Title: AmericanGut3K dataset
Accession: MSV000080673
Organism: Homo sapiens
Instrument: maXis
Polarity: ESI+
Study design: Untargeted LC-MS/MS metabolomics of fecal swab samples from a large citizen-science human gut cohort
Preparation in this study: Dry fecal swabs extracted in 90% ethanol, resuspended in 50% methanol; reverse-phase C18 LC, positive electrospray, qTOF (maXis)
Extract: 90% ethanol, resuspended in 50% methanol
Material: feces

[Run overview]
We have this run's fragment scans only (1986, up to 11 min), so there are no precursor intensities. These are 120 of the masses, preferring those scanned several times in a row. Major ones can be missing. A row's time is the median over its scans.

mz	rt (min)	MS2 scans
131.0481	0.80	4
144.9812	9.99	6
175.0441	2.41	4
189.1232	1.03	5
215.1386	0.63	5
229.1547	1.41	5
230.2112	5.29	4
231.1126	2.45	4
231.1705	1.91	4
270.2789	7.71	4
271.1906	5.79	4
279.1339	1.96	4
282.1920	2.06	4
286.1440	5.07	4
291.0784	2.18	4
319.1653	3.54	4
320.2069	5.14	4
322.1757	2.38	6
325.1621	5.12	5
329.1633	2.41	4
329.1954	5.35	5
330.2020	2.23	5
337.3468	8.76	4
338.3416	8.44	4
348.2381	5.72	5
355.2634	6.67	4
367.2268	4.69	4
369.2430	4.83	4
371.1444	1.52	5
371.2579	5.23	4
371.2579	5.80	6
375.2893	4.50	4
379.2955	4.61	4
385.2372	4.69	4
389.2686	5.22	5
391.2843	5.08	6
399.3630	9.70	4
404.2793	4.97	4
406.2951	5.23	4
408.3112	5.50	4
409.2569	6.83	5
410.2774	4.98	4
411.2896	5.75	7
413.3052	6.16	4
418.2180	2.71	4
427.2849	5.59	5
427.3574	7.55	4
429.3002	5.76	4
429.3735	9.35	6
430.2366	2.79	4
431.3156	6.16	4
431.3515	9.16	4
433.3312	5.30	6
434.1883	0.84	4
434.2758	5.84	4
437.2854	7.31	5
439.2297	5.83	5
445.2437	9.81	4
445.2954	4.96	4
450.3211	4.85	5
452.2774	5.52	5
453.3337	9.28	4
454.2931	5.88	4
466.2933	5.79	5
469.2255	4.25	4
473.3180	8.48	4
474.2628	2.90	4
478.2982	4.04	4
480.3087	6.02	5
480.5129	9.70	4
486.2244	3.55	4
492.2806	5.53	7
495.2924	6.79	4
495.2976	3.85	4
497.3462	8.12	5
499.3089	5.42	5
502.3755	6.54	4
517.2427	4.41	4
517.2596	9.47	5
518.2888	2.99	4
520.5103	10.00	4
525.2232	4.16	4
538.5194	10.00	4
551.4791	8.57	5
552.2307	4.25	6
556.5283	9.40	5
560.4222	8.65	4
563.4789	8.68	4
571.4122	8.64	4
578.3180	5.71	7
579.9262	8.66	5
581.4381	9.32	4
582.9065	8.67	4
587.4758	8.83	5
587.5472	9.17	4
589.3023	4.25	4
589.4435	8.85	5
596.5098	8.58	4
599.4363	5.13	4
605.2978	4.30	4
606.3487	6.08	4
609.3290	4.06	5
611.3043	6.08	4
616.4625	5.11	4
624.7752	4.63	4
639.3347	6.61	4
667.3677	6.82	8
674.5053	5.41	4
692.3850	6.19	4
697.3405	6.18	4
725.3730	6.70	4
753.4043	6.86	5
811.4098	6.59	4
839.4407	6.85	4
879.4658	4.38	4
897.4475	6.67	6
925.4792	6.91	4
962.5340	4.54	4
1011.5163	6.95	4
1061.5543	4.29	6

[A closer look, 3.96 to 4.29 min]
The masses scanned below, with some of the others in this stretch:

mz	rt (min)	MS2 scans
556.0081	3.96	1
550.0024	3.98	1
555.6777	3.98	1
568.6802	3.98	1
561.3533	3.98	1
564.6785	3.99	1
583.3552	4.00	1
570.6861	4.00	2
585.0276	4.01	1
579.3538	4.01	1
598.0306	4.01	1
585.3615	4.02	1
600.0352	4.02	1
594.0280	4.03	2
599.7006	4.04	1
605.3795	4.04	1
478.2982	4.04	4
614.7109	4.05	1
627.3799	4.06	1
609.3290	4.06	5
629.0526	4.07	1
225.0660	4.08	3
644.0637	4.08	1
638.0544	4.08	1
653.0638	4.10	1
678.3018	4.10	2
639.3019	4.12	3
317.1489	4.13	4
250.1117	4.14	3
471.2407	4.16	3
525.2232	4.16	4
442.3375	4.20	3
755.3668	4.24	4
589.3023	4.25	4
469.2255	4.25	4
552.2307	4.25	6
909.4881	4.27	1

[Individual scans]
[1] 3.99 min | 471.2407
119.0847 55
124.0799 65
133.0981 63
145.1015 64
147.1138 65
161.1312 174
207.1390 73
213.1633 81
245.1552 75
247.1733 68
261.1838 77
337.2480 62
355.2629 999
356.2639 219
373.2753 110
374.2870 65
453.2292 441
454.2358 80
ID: Ion formula probably C24H39O7S+. Some main peaks are unassigned, so the spectrum may be mixed.

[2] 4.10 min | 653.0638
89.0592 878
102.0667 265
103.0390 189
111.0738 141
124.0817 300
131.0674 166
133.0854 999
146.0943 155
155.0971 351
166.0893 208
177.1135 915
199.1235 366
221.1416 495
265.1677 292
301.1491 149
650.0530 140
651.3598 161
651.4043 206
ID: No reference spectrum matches. No formula scored well. Low-mass fragments fit 103.0390 C4H7O3+, 89.0592 C4H9O2+. Possible markers: 89.0592 (polyethylene glycol unit).

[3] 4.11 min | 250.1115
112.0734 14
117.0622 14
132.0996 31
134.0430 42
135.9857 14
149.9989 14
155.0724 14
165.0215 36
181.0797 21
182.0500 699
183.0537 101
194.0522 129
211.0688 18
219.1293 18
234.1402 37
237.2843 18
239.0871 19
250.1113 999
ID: Ion formula probably C11H16N5S+. This scan alone may not settle the call.
Chance of each structure for C11H15N5S [M+H]+: 0.17 N-(3-methylbut-2-enyl)-2-methylsulfanyl-7H-purin-6-amine, CSc1nc(NCC=C(C)C)c2[nH]cnc2n1; 0.83 not listed
Peak formulas, by exact mass: 250.1113: C11H16N5S+ precursor; 182.0500: C6H8N5S+; 165.0215: C6H5N4S+

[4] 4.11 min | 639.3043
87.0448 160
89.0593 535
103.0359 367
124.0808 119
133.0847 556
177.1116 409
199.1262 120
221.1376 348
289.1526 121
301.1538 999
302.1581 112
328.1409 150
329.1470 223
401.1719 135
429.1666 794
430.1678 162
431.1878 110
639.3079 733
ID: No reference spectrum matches. No formula scored well. Low-mass fragments fit 89.0593 C4H9O2+, 87.0448 C4H7O2+. Possible markers: 89.0593 (polyethylene glycol unit).

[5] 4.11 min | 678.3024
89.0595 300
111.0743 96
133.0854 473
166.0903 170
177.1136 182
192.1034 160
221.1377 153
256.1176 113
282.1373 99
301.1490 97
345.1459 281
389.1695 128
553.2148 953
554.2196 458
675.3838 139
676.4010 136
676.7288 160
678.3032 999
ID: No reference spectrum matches. No formula scored well. Low-mass fragments fit 89.0595 C4H9O2+. Possible markers: 89.0595 (polyethylene glycol unit).

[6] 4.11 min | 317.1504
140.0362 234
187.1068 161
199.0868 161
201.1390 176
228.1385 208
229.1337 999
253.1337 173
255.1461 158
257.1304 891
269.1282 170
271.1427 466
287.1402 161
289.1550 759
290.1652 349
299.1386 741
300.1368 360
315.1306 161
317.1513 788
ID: C17H21N2O4+; most likely C17H20N2O4 as [M+H]+. No structure assigned. This scan alone may not settle the call.
Peak formulas, by exact mass: 317.1513: C17H21N2O4+ precursor; 299.1386: C17H19N2O3+; 289.1550: C16H21N2O3+; 287.1402: C16H19N2O3+; 271.1427: C16H19N2O2+; 269.1282: C16H17N2O2+; 253.1337: C16H17N2O+; 229.1337: C14H17N2O+; 228.1385: C15H18NO+; 201.1390: C13H17N2+; 199.0868: C12H11N2O+; 187.1068: C8H15N2O3+

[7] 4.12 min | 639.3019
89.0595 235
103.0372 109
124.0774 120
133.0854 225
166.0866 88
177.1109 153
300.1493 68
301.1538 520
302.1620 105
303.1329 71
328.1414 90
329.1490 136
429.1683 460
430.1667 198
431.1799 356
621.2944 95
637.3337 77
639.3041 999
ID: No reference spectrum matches. Formula candidates: C33H43N4O9+ 0.14. Low-mass fragments fit 89.0595 C4H9O2+. Possible markers: 89.0595 (polyethylene glycol unit).

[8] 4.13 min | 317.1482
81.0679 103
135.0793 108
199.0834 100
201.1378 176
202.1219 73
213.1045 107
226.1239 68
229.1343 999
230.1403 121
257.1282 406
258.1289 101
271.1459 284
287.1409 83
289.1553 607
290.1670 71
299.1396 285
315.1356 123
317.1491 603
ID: Ion formula probably C17H21N2O4+.
Peak formulas, by exact mass: 317.1491: C17H21N2O4+ precursor; 299.1396: C17H19N2O3+; 289.1553: C16H21N2O3+; 257.1282: C15H17N2O2+; 229.1343: C14H17N2O+; 202.1219: C13H16NO+; 201.1378: C13H17N2+; 135.0793: C9H11O+

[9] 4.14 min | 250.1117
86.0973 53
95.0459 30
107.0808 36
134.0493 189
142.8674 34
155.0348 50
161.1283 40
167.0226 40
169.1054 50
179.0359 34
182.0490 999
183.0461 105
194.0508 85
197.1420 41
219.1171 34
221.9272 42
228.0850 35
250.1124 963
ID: Ion formula probably C11H16N5S+. This scan alone may not settle the call.
Chance of each structure for C11H15N5S [M+H]+: 0.17 N-(3-methylbut-2-enyl)-2-methylsulfanyl-7H-purin-6-amine, CSc1nc(NCC=C(C)C)c2[nH]cnc2n1; 0.83 not listed
Peak formulas, by exact mass: 250.1124: C11H16N5S+ precursor; 182.0490: C6H8N5S+; 86.0973: C5H12N+

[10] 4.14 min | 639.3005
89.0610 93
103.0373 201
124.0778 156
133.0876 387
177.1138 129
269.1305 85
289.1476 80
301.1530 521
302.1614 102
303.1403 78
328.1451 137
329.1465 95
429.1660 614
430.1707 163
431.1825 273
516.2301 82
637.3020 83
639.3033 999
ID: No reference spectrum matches. No formula scored well.

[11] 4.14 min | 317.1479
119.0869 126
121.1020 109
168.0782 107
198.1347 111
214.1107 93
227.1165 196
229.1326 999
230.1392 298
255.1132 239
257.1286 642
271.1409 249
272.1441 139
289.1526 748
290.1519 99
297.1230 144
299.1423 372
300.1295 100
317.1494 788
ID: C17H21N2O4+; most likely C17H20N2O4 as [M+H]+. No structure assigned. This scan alone may not settle the call.
Chance of each structure for C17H20N2O4 [M+H]+: 0.06 C=CC1=C(C)C(=O)NC1=Cc1[nH]c(OC)c(CCC(=O)O)c1C; 0.04 CC(=O)c1c(O)[nH]c(C=C2N=C(C)C(CCC(=O)O)=C2C)c1C; 0.90 not listed
Peak formulas, by exact mass: 317.1494: C17H21N2O4+ precursor; 289.1526: C16H21N2O3+; 257.1286: C15H17N2O2+; 255.1132: C15H15N2O2+; 229.1326: C14H17N2O+; 227.1165: C14H15N2O+; 168.0782: C9H12O3+•; 121.1020: C9H13+

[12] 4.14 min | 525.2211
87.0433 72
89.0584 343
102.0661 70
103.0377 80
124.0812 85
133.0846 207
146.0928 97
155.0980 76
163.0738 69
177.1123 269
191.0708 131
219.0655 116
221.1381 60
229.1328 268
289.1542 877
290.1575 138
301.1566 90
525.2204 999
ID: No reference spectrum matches. No formula scored well. Low-mass fragments fit 103.0377 C4H7O3+, 87.0433 C4H7O2+.

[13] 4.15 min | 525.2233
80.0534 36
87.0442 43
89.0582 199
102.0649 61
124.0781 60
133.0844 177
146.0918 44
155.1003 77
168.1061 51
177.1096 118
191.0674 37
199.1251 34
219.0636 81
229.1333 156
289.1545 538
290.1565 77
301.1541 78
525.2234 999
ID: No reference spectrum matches. No formula scored well. Low-mass fragments fit 146.0918 C5H12N3O2+, 87.0442 C4H7O2+.

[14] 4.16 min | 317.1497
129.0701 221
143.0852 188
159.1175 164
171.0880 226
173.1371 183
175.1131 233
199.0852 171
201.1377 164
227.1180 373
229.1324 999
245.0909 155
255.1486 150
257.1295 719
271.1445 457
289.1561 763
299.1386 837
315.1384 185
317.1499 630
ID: Ion formula probably C17H21N2O4+.
Peak formulas, by exact mass: 317.1499: C17H21N2O4+ precursor; 299.1386: C17H19N2O3+; 271.1445: C16H19N2O2+; 257.1295: C15H17N2O2+; 255.1486: C16H19N2O+; 245.0909: C13H13N2O3+; 229.1324: C14H17N2O+; 227.1180: C14H15N2O+; 201.1377: C13H17N2+; 199.0852: C12H11N2O+; 159.1175: C12H15+; 143.0852: C11H11+; 129.0701: C10H9+

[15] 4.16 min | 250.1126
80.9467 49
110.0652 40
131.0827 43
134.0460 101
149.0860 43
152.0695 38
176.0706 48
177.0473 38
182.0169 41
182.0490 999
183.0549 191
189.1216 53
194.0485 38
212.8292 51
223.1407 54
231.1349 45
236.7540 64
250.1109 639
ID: Ion formula probably C11H16N5S+. This scan alone may not settle the call.
Chance of each structure for C11H15N5S [M+H]+: 0.17 N-(3-methylbut-2-enyl)-2-methylsulfanyl-7H-purin-6-amine, CSc1nc(NCC=C(C)C)c2[nH]cnc2n1; 0.83 not listed
Peak formulas, by exact mass: 250.1109: C11H16N5S+ precursor; 182.0490: C6H8N5S+; 134.0460: C5H4N5+

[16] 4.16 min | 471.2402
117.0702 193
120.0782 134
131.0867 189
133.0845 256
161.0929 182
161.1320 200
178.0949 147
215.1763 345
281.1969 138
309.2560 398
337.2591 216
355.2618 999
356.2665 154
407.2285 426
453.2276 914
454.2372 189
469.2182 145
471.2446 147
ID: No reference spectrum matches. Formula candidates: C23H36N4NaO3S+ 0.09. Precursor loses H2O to 453.2276. Low-mass fragments fit 161.1320 C12H17+, 117.0702 C9H9+.

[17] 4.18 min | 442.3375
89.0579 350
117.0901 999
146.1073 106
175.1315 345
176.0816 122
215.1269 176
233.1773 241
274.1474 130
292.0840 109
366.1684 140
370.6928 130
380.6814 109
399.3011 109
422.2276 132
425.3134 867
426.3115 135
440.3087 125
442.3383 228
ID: Ion formula probably C21H48NO8+. This scan alone may not settle the call.

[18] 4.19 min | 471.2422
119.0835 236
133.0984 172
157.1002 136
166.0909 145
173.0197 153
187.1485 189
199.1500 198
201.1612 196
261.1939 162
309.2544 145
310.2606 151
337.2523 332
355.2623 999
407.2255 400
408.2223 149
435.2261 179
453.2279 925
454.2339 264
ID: Ion formula C24H39O7S+; adduct and structure open. This scan alone may not settle the call. Some main peaks are unassigned, so the spectrum may be mixed.

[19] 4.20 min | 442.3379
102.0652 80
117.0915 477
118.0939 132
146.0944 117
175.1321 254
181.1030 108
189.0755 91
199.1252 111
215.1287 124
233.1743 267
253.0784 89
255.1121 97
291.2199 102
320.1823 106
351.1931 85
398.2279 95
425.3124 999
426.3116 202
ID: [M+NH4]+ of C21H44O8, probably PPG (7), CC(O)COC(C)COC(C)COC(C)COC(C)COC(C)COC(C)CO. This scan alone may not settle the call.
Chance of each structure for C21H44O8 [M+NH4]+: 0.77 PPG (7), CC(O)COC(C)COC(C)COC(C)COC(C)COC(C)COC(C)CO; 0.23 not listed
Peak formulas, by exact mass: 425.3124: C21H45O8+; 233.1743: C12H25O4+; 215.1287: C11H19O4+; 189.0755: C8H13O5+; 175.1321: C9H19O3+; 117.0915: C6H13O2+

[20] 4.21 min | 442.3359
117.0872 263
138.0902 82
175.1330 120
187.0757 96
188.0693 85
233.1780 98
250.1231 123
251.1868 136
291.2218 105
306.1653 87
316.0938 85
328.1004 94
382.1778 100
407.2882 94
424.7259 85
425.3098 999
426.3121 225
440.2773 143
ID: [M+NH4]+ of C21H44O8, probably PPG (7), CC(O)COC(C)COC(C)COC(C)COC(C)COC(C)COC(C)CO. This scan alone may not settle the call.
Chance of each structure for C21H44O8 [M+NH4]+: 0.77 PPG (7), CC(O)COC(C)COC(C)COC(C)COC(C)COC(C)COC(C)CO; 0.23 not listed
Peak formulas, by exact mass: 425.3098: C21H45O8+; 175.1330: C9H19O3+

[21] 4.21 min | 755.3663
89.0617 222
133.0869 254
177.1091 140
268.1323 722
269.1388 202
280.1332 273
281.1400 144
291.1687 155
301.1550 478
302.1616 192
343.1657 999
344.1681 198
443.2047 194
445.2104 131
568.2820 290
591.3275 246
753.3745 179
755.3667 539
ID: Ion formula probably C34H59O18+. This scan alone may not settle the call. Some main peaks are unassigned, so the spectrum may be mixed.

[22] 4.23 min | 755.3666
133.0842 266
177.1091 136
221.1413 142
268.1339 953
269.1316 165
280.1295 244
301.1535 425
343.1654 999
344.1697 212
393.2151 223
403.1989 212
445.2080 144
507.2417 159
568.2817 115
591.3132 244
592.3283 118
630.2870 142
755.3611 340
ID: Ion formula probably C34H59O18+. This scan alone may not settle the call. Some main peaks are unassigned, so the spectrum may be mixed.

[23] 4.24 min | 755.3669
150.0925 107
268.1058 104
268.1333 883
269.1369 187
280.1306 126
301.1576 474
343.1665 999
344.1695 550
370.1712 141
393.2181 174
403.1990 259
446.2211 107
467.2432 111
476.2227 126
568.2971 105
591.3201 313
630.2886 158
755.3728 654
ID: Ion formula probably C34H59O18+. This scan alone may not settle the call.

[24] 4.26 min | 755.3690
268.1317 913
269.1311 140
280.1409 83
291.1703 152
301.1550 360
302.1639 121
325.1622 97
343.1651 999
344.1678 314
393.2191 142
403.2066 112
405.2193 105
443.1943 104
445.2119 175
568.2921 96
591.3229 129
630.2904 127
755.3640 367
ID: Ion formula probably C34H59O18+. This scan alone may not settle the call.

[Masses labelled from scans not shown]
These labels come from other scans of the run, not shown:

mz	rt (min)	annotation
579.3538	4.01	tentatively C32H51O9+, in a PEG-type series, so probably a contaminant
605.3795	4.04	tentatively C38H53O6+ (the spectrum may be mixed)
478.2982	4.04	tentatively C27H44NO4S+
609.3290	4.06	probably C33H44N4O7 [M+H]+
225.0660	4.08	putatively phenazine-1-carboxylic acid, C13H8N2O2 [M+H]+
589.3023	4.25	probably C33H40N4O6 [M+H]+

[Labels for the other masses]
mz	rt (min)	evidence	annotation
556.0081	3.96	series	probably a PEG-type polymer or detergent, in a series 44.026 Da apart in neutral mass
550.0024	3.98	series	probably a PEG-type polymer or detergent, in a series 44.026 Da apart in neutral mass
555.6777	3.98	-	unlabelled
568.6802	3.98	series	probably a PEG-type polymer or detergent, in a series 44.026 Da apart in neutral mass
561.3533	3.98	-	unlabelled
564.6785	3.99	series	probably a PEG-type polymer or detergent, in a series 44.026 Da apart in neutral mass
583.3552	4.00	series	probably a PEG-type polymer or detergent, in a series 44.026 Da apart in neutral mass
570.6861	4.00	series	probably a PEG-type polymer or detergent, in a series 44.026 Da apart in neutral mass
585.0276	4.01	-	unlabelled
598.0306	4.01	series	probably a PEG-type polymer or detergent, in a series 44.026 Da apart in neutral mass
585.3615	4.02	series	probably a PEG-type polymer or detergent, in a series 44.026 Da apart in neutral mass
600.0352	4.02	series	probably a PEG-type polymer or detergent, in a series 44.026 Da apart in neutral mass
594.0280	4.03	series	probably a PEG-type polymer or detergent, in a series 44.026 Da apart in neutral mass
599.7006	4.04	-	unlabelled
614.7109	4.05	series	probably a PEG-type polymer or detergent, in a series 44.026 Da apart in neutral mass
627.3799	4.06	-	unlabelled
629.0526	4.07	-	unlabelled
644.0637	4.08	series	probably a PEG-type polymer or detergent, in a series 44.026 Da apart in neutral mass
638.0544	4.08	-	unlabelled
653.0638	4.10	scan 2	unlabelled
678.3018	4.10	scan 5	unlabelled
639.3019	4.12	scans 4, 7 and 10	unlabelled
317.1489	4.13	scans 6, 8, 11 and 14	probably C17H20N2O4 [M+H]+
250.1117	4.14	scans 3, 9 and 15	tentatively C11H16N5S+
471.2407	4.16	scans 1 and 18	tentatively C24H39O7S+ (the spectrum may be mixed)
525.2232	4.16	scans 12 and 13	unlabelled
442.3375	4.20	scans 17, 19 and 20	likely PPG (7), C21H44O8 [M+NH4]+, usually a lab contaminant
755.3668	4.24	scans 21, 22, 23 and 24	tentatively C34H59O18+ (the spectrum may be mixed)
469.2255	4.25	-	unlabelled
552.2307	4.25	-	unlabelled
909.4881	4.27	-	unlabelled